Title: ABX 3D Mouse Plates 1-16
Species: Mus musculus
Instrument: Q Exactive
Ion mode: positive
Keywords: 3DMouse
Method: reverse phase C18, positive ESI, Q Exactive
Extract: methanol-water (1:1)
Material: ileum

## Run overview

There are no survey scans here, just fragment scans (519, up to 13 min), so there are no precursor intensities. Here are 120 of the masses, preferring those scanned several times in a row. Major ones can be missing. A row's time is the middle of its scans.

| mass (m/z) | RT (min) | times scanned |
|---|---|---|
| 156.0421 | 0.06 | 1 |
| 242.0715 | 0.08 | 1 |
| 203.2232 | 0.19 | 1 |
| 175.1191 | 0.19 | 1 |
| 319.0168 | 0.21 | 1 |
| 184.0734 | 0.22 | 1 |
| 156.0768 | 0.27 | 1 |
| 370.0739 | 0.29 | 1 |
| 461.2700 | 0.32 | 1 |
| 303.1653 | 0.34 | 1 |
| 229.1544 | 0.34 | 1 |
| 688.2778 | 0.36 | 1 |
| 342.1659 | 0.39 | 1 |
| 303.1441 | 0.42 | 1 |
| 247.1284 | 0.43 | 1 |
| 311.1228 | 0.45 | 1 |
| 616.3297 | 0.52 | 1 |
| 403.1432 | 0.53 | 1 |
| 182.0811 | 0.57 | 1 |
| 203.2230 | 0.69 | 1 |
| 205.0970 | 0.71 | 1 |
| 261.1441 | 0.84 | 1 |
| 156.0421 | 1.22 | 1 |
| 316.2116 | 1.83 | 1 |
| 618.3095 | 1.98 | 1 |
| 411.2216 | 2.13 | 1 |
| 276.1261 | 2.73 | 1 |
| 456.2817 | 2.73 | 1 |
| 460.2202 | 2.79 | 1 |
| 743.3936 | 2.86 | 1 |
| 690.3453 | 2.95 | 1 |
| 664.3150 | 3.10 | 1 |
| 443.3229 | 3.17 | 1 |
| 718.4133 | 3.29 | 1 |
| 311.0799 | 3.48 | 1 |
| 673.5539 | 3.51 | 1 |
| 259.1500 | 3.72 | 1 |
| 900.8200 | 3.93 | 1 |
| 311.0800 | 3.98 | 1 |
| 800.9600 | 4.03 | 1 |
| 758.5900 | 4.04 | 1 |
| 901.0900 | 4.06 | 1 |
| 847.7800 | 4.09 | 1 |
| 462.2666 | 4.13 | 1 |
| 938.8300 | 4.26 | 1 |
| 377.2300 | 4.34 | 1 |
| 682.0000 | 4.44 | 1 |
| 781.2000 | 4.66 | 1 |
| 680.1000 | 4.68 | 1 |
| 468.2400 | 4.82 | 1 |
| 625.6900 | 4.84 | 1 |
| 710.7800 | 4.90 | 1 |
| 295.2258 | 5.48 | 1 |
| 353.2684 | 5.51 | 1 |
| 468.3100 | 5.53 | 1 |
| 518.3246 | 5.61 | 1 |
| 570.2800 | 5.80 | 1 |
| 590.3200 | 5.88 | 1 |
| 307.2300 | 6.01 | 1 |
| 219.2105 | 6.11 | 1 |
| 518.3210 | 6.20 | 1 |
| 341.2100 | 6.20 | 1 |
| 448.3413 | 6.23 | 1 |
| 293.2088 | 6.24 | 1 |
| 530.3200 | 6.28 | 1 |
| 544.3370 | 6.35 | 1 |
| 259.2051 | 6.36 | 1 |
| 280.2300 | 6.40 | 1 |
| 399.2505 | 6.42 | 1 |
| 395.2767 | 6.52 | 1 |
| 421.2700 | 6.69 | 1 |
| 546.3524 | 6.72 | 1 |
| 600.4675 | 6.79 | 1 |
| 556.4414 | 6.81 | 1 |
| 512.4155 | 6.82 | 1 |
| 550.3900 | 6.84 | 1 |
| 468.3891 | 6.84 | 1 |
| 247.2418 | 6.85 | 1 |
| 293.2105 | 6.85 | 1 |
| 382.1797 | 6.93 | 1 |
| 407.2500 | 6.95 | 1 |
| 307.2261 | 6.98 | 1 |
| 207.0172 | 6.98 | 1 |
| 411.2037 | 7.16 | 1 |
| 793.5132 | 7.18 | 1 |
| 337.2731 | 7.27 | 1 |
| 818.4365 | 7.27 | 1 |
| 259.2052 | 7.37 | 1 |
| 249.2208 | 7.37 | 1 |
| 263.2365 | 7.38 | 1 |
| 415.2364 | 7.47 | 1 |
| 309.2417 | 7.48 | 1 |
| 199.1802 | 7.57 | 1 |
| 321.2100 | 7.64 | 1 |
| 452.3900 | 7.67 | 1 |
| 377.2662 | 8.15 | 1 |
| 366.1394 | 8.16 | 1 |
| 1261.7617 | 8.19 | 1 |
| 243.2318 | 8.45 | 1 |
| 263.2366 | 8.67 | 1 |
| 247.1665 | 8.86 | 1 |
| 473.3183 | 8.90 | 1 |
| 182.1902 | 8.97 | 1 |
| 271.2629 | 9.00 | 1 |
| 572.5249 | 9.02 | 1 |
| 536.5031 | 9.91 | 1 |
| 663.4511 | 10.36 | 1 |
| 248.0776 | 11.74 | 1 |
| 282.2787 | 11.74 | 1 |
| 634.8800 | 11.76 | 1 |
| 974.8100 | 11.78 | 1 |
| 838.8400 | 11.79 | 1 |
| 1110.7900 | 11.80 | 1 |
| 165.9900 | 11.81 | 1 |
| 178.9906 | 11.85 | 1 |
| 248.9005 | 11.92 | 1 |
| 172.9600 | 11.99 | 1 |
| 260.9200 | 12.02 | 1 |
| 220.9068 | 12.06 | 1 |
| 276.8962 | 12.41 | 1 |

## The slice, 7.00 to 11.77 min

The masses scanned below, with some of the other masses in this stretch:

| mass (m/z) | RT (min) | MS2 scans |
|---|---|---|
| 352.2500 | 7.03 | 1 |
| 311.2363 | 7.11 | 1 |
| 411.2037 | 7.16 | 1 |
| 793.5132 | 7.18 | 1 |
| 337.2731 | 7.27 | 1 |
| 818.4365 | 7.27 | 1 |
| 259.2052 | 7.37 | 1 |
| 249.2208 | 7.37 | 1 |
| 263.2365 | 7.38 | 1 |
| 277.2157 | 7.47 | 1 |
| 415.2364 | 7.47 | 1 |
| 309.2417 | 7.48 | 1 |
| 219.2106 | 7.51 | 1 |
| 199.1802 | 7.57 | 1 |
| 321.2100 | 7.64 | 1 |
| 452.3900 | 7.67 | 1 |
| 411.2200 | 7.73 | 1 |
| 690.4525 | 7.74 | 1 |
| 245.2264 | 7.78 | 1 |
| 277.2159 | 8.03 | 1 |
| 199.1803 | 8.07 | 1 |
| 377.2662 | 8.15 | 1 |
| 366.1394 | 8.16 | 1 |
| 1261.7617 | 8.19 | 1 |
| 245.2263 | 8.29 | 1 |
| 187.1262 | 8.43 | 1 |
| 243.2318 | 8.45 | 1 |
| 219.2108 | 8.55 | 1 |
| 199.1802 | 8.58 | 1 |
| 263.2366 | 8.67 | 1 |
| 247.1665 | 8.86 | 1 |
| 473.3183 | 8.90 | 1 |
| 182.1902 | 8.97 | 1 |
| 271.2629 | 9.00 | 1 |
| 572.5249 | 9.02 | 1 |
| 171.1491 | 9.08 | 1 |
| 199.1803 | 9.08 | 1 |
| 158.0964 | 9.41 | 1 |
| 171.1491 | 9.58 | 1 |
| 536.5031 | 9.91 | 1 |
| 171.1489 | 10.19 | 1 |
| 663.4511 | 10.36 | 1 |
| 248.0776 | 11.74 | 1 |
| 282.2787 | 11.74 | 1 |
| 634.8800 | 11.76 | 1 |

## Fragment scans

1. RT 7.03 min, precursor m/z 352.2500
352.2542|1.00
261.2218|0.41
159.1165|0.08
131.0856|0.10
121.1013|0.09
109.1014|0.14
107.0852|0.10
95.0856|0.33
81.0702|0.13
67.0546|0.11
Fragments with one fitting formula: 159.1165 C12H15+, 131.0856 C10H11+, 121.1013 C9H13+, 109.1014 C8H13+, 107.0852 C8H11+, 95.0856 C7H11+, 81.0702 C6H9+, 67.0546 C5H7+.

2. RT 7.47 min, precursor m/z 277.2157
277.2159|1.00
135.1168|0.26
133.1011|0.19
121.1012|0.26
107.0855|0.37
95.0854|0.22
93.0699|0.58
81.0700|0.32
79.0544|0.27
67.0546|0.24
The ion is C18H29O2+.
Fragment ions: 67.0546 C5H7+ | 79.0544 C6H7+ | 81.0700 C6H9+ | 93.0699 C7H9+ | 95.0854 C7H11+ | 107.0855 C8H11+ | 121.1012 C9H13+ | 133.1011 C10H13+ | 135.1168 C10H15+ | 277.2159 C18H29O2+ precursor

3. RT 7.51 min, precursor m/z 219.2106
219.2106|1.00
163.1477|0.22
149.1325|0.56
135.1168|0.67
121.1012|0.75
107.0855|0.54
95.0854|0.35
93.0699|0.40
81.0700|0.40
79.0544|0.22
The ion is C16H27+.
Fragment ions: 79.0544 C6H7+ | 81.0700 C6H9+ | 93.0699 C7H9+ | 95.0854 C7H11+ | 107.0855 C8H11+ | 121.1012 C9H13+ (loss of C7H14) | 135.1168 C10H15+ (loss of C6H12) | 149.1325 C11H17+ (loss of C5H10) | 163.1477 C12H19+ (loss of C4H8) | 219.2106 C16H27+ precursor

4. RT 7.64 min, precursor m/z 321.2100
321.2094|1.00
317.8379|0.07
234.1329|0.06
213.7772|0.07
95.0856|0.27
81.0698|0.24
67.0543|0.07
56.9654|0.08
Fragments with one fitting formula: 95.0856 C7H11+, 81.0698 C6H9+, 67.0543 C5H7+. Ranked ion formulas (unconfirmed): C16H33O4S+ 0.10.

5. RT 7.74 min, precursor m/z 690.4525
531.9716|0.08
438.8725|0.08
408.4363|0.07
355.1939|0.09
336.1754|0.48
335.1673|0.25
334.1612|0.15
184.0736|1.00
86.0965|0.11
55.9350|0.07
Fragments with one fitting formula: 86.0965 C5H12N+. Ranked ion formulas (unconfirmed): C37H65NNaO9+ 0.21.

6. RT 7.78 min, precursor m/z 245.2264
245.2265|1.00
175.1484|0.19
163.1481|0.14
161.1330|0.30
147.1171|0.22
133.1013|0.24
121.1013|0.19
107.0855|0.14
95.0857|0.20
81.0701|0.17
The ion is C18H29+.
Fragment ions: 81.0701 C6H9+ | 95.0857 C7H11+ | 107.0855 C8H11+ | 121.1013 C9H13+ | 133.1013 C10H13+ | 147.1171 C11H15+ (loss of C7H14) | 161.1330 C12H17+ (loss of C6H12) | 163.1481 C12H19+ (loss of C6H10) | 175.1484 C13H19+ (loss of C5H10) | 245.2265 C18H29+ precursor

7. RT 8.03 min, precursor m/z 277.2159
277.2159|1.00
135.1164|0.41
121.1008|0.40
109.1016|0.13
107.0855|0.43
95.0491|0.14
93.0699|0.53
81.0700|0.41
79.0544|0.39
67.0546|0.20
The ion is C18H29O2+.
Fragment ions: 67.0546 C5H7+ | 79.0544 C6H7+ | 81.0700 C6H9+ | 93.0699 C7H9+ | 95.0491 C6H7O+ | 107.0855 C8H11+ | 109.1016 C8H13+ | 121.1008 C9H13+ | 135.1164 C10H15+ | 277.2159 C18H29O2+ precursor

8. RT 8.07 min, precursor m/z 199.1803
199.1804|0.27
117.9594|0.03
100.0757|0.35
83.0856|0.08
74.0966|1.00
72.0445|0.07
Likely formula C11H22N2O ([M+H]+, ion C11H23N2O+).
Chance of each structure for C11H22N2O [M+H]+: 3-cyclohexyl-1,1-diethylurea, CCN(CC)C(=O)NC1CCCCC1 (0.20) | not listed (0.80)
Fragment ions: 72.0445 C3H6NO+ | 74.0966 C4H12N+ | 83.0856 C6H11+ | 100.0757 C5H10NO+ (loss of C6H13N) | 199.1804 C11H23N2O+ precursor

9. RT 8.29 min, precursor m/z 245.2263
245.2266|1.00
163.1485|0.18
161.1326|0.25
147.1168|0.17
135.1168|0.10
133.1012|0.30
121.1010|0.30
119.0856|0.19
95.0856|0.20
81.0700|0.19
The ion is C18H29+.
Fragment ions: 81.0700 C6H9+ | 95.0856 C7H11+ | 119.0856 C9H11+ | 121.1010 C9H13+ | 133.1012 C10H13+ | 135.1168 C10H15+ | 147.1168 C11H15+ (loss of C7H14) | 161.1326 C12H17+ (loss of C6H12) | 163.1485 C12H19+ (loss of C6H10) | 245.2266 C18H29+ precursor

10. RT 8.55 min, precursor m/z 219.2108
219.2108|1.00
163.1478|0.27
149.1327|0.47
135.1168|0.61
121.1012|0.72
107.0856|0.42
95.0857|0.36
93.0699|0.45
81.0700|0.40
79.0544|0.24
The ion is C16H27+.
Fragment ions: 79.0544 C6H7+ | 81.0700 C6H9+ | 93.0699 C7H9+ | 95.0857 C7H11+ | 107.0856 C8H11+ | 121.1012 C9H13+ (loss of C7H14) | 135.1168 C10H15+ (loss of C6H12) | 149.1327 C11H17+ (loss of C5H10) | 163.1478 C12H19+ (loss of C4H8) | 219.2108 C16H27+ precursor

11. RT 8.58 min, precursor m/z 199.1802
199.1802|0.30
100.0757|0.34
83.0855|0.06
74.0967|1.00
Likely formula C11H22N2O ([M+H]+, ion C11H23N2O+).
Chance of each structure for C11H22N2O [M+H]+: 3-cyclohexyl-1,1-diethylurea, CCN(CC)C(=O)NC1CCCCC1 (0.20) | not listed (0.80)
Fragment ions: 74.0967 C4H12N+ | 83.0855 C6H11+ | 100.0757 C5H10NO+ (loss of C6H13N) | 199.1802 C11H23N2O+ precursor

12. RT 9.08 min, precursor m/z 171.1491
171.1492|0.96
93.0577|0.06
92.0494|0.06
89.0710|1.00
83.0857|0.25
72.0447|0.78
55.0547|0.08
Likely formula C9H18N2O ([M+H]+, ion C9H19N2O+).
Chance of each structure for C9H18N2O [M+H]+: 3-Cyclohexyl-1,1-dimethylurea, CN(C)C(=O)NC1CCCCC1 (0.28) | not listed (0.72)
Fragment ions: 55.0547 C4H7+ | 72.0447 C3H6NO+ (loss of C6H13N) | 83.0857 C6H11+ (loss of C3H8N2O) | 89.0710 C3H9N2O+ (loss of C6H10) | 92.0494 C6H6N+ | 171.1492 C9H19N2O+ precursor

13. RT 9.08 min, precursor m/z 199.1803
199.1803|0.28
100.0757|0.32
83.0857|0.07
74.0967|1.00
Likely formula C11H22N2O ([M+H]+, ion C11H23N2O+).
Chance of each structure for C11H22N2O [M+H]+: 3-cyclohexyl-1,1-diethylurea, CCN(CC)C(=O)NC1CCCCC1 (0.20) | not listed (0.80)
Fragment ions: 74.0967 C4H12N+ | 83.0857 C6H11+ | 100.0757 C5H10NO+ (loss of C6H13N) | 199.1803 C11H23N2O+ precursor

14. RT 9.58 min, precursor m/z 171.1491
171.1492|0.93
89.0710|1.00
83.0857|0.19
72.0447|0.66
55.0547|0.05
Likely formula C9H18N2O ([M+H]+, ion C9H19N2O+).
Chance of each structure for C9H18N2O [M+H]+: 3-Cyclohexyl-1,1-dimethylurea, CN(C)C(=O)NC1CCCCC1 (0.28) | not listed (0.72)
Fragment ions: 55.0547 C4H7+ | 72.0447 C3H6NO+ (loss of C6H13N) | 83.0857 C6H11+ (loss of C3H8N2O) | 89.0710 C3H9N2O+ (loss of C6H10) | 171.1492 C9H19N2O+ precursor

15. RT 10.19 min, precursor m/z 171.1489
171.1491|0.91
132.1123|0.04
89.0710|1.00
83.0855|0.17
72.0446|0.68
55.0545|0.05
Likely formula C9H18N2O ([M+H]+, ion C9H19N2O+).
Chance of each structure for C9H18N2O [M+H]+: 3-Cyclohexyl-1,1-dimethylurea, CN(C)C(=O)NC1CCCCC1 (0.28) | not listed (0.72)
Fragment ions: 55.0545 C4H7+ | 72.0446 C3H6NO+ (loss of C6H13N) | 83.0855 C6H11+ (loss of C3H8N2O) | 89.0710 C3H9N2O+ (loss of C6H10) | 171.1491 C9H19N2O+ precursor

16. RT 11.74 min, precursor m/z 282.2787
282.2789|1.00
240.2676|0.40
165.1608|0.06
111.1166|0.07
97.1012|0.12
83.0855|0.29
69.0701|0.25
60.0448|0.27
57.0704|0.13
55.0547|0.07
The ion is C18H36NO+.
Chance of each structure: N-[(E)-hexadec-2-enyl]acetamide, CCCCCCCCCCCCCC=CCNC(C)=O as [M+H]+ (0.44) | N-[(2S,3R)-3-hydroxyhexadecan-2-yl]acetamide, CCCCCCCCCCCCCC(O)C(C)NC(C)=O as [M+H-H2O]+ (0.08) | not listed (0.48)
Fragment ions: 55.0547 C4H7+ | 57.0704 C4H9+ | 60.0448 C2H6NO+ | 69.0701 C5H9+ | 83.0855 C6H11+ | 97.1012 C7H13+ | 111.1166 C8H15+ | 282.2789 C18H36NO+ precursor

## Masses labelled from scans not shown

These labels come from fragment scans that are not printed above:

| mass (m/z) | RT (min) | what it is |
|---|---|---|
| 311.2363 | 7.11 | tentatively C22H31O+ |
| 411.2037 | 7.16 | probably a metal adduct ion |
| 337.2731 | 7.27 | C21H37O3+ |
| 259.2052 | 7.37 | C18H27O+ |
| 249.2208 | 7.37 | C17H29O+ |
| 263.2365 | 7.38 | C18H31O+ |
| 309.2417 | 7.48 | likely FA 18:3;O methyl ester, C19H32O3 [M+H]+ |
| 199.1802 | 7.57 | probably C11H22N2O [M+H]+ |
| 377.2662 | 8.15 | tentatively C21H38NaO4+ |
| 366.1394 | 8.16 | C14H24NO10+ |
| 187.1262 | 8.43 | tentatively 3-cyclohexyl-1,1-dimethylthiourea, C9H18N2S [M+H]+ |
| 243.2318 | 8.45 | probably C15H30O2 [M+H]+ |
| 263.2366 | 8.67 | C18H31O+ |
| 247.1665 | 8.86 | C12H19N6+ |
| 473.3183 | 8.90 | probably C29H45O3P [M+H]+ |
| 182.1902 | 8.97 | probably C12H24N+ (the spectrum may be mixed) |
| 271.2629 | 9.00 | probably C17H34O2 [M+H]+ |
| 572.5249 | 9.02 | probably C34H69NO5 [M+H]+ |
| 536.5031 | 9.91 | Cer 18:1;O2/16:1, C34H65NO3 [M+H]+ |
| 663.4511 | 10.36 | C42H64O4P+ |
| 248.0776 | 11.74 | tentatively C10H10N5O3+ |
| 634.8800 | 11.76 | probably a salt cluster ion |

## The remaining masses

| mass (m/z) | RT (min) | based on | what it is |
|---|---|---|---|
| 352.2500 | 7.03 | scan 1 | unknown |
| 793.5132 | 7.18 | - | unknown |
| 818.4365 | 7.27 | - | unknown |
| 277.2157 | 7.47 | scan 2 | C18H29O2+ |
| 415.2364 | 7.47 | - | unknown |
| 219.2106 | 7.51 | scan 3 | C16H27+ |
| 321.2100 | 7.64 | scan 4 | unknown |
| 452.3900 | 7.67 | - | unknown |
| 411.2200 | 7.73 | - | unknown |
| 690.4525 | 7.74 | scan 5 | unknown |
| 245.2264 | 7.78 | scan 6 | C18H29+ |
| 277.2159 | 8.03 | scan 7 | C18H29O2+ |
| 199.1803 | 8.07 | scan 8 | probably C11H22N2O [M+H]+ |
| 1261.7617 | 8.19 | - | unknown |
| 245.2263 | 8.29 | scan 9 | C18H29+ |
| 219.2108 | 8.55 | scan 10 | C16H27+ |
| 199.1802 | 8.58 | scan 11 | probably C11H22N2O [M+H]+ |
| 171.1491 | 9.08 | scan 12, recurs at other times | probably C9H18N2O [M+H]+ (perhaps background, or a peak's tail) |
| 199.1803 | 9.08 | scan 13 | probably C11H22N2O [M+H]+ |
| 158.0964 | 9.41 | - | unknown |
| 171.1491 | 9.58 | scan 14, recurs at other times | probably C9H18N2O [M+H]+ (perhaps background, or a peak's tail) |
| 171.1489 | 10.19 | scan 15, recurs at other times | probably C9H18N2O [M+H]+ (perhaps background, or a peak's tail) |
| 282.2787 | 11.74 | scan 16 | C18H36NO+ |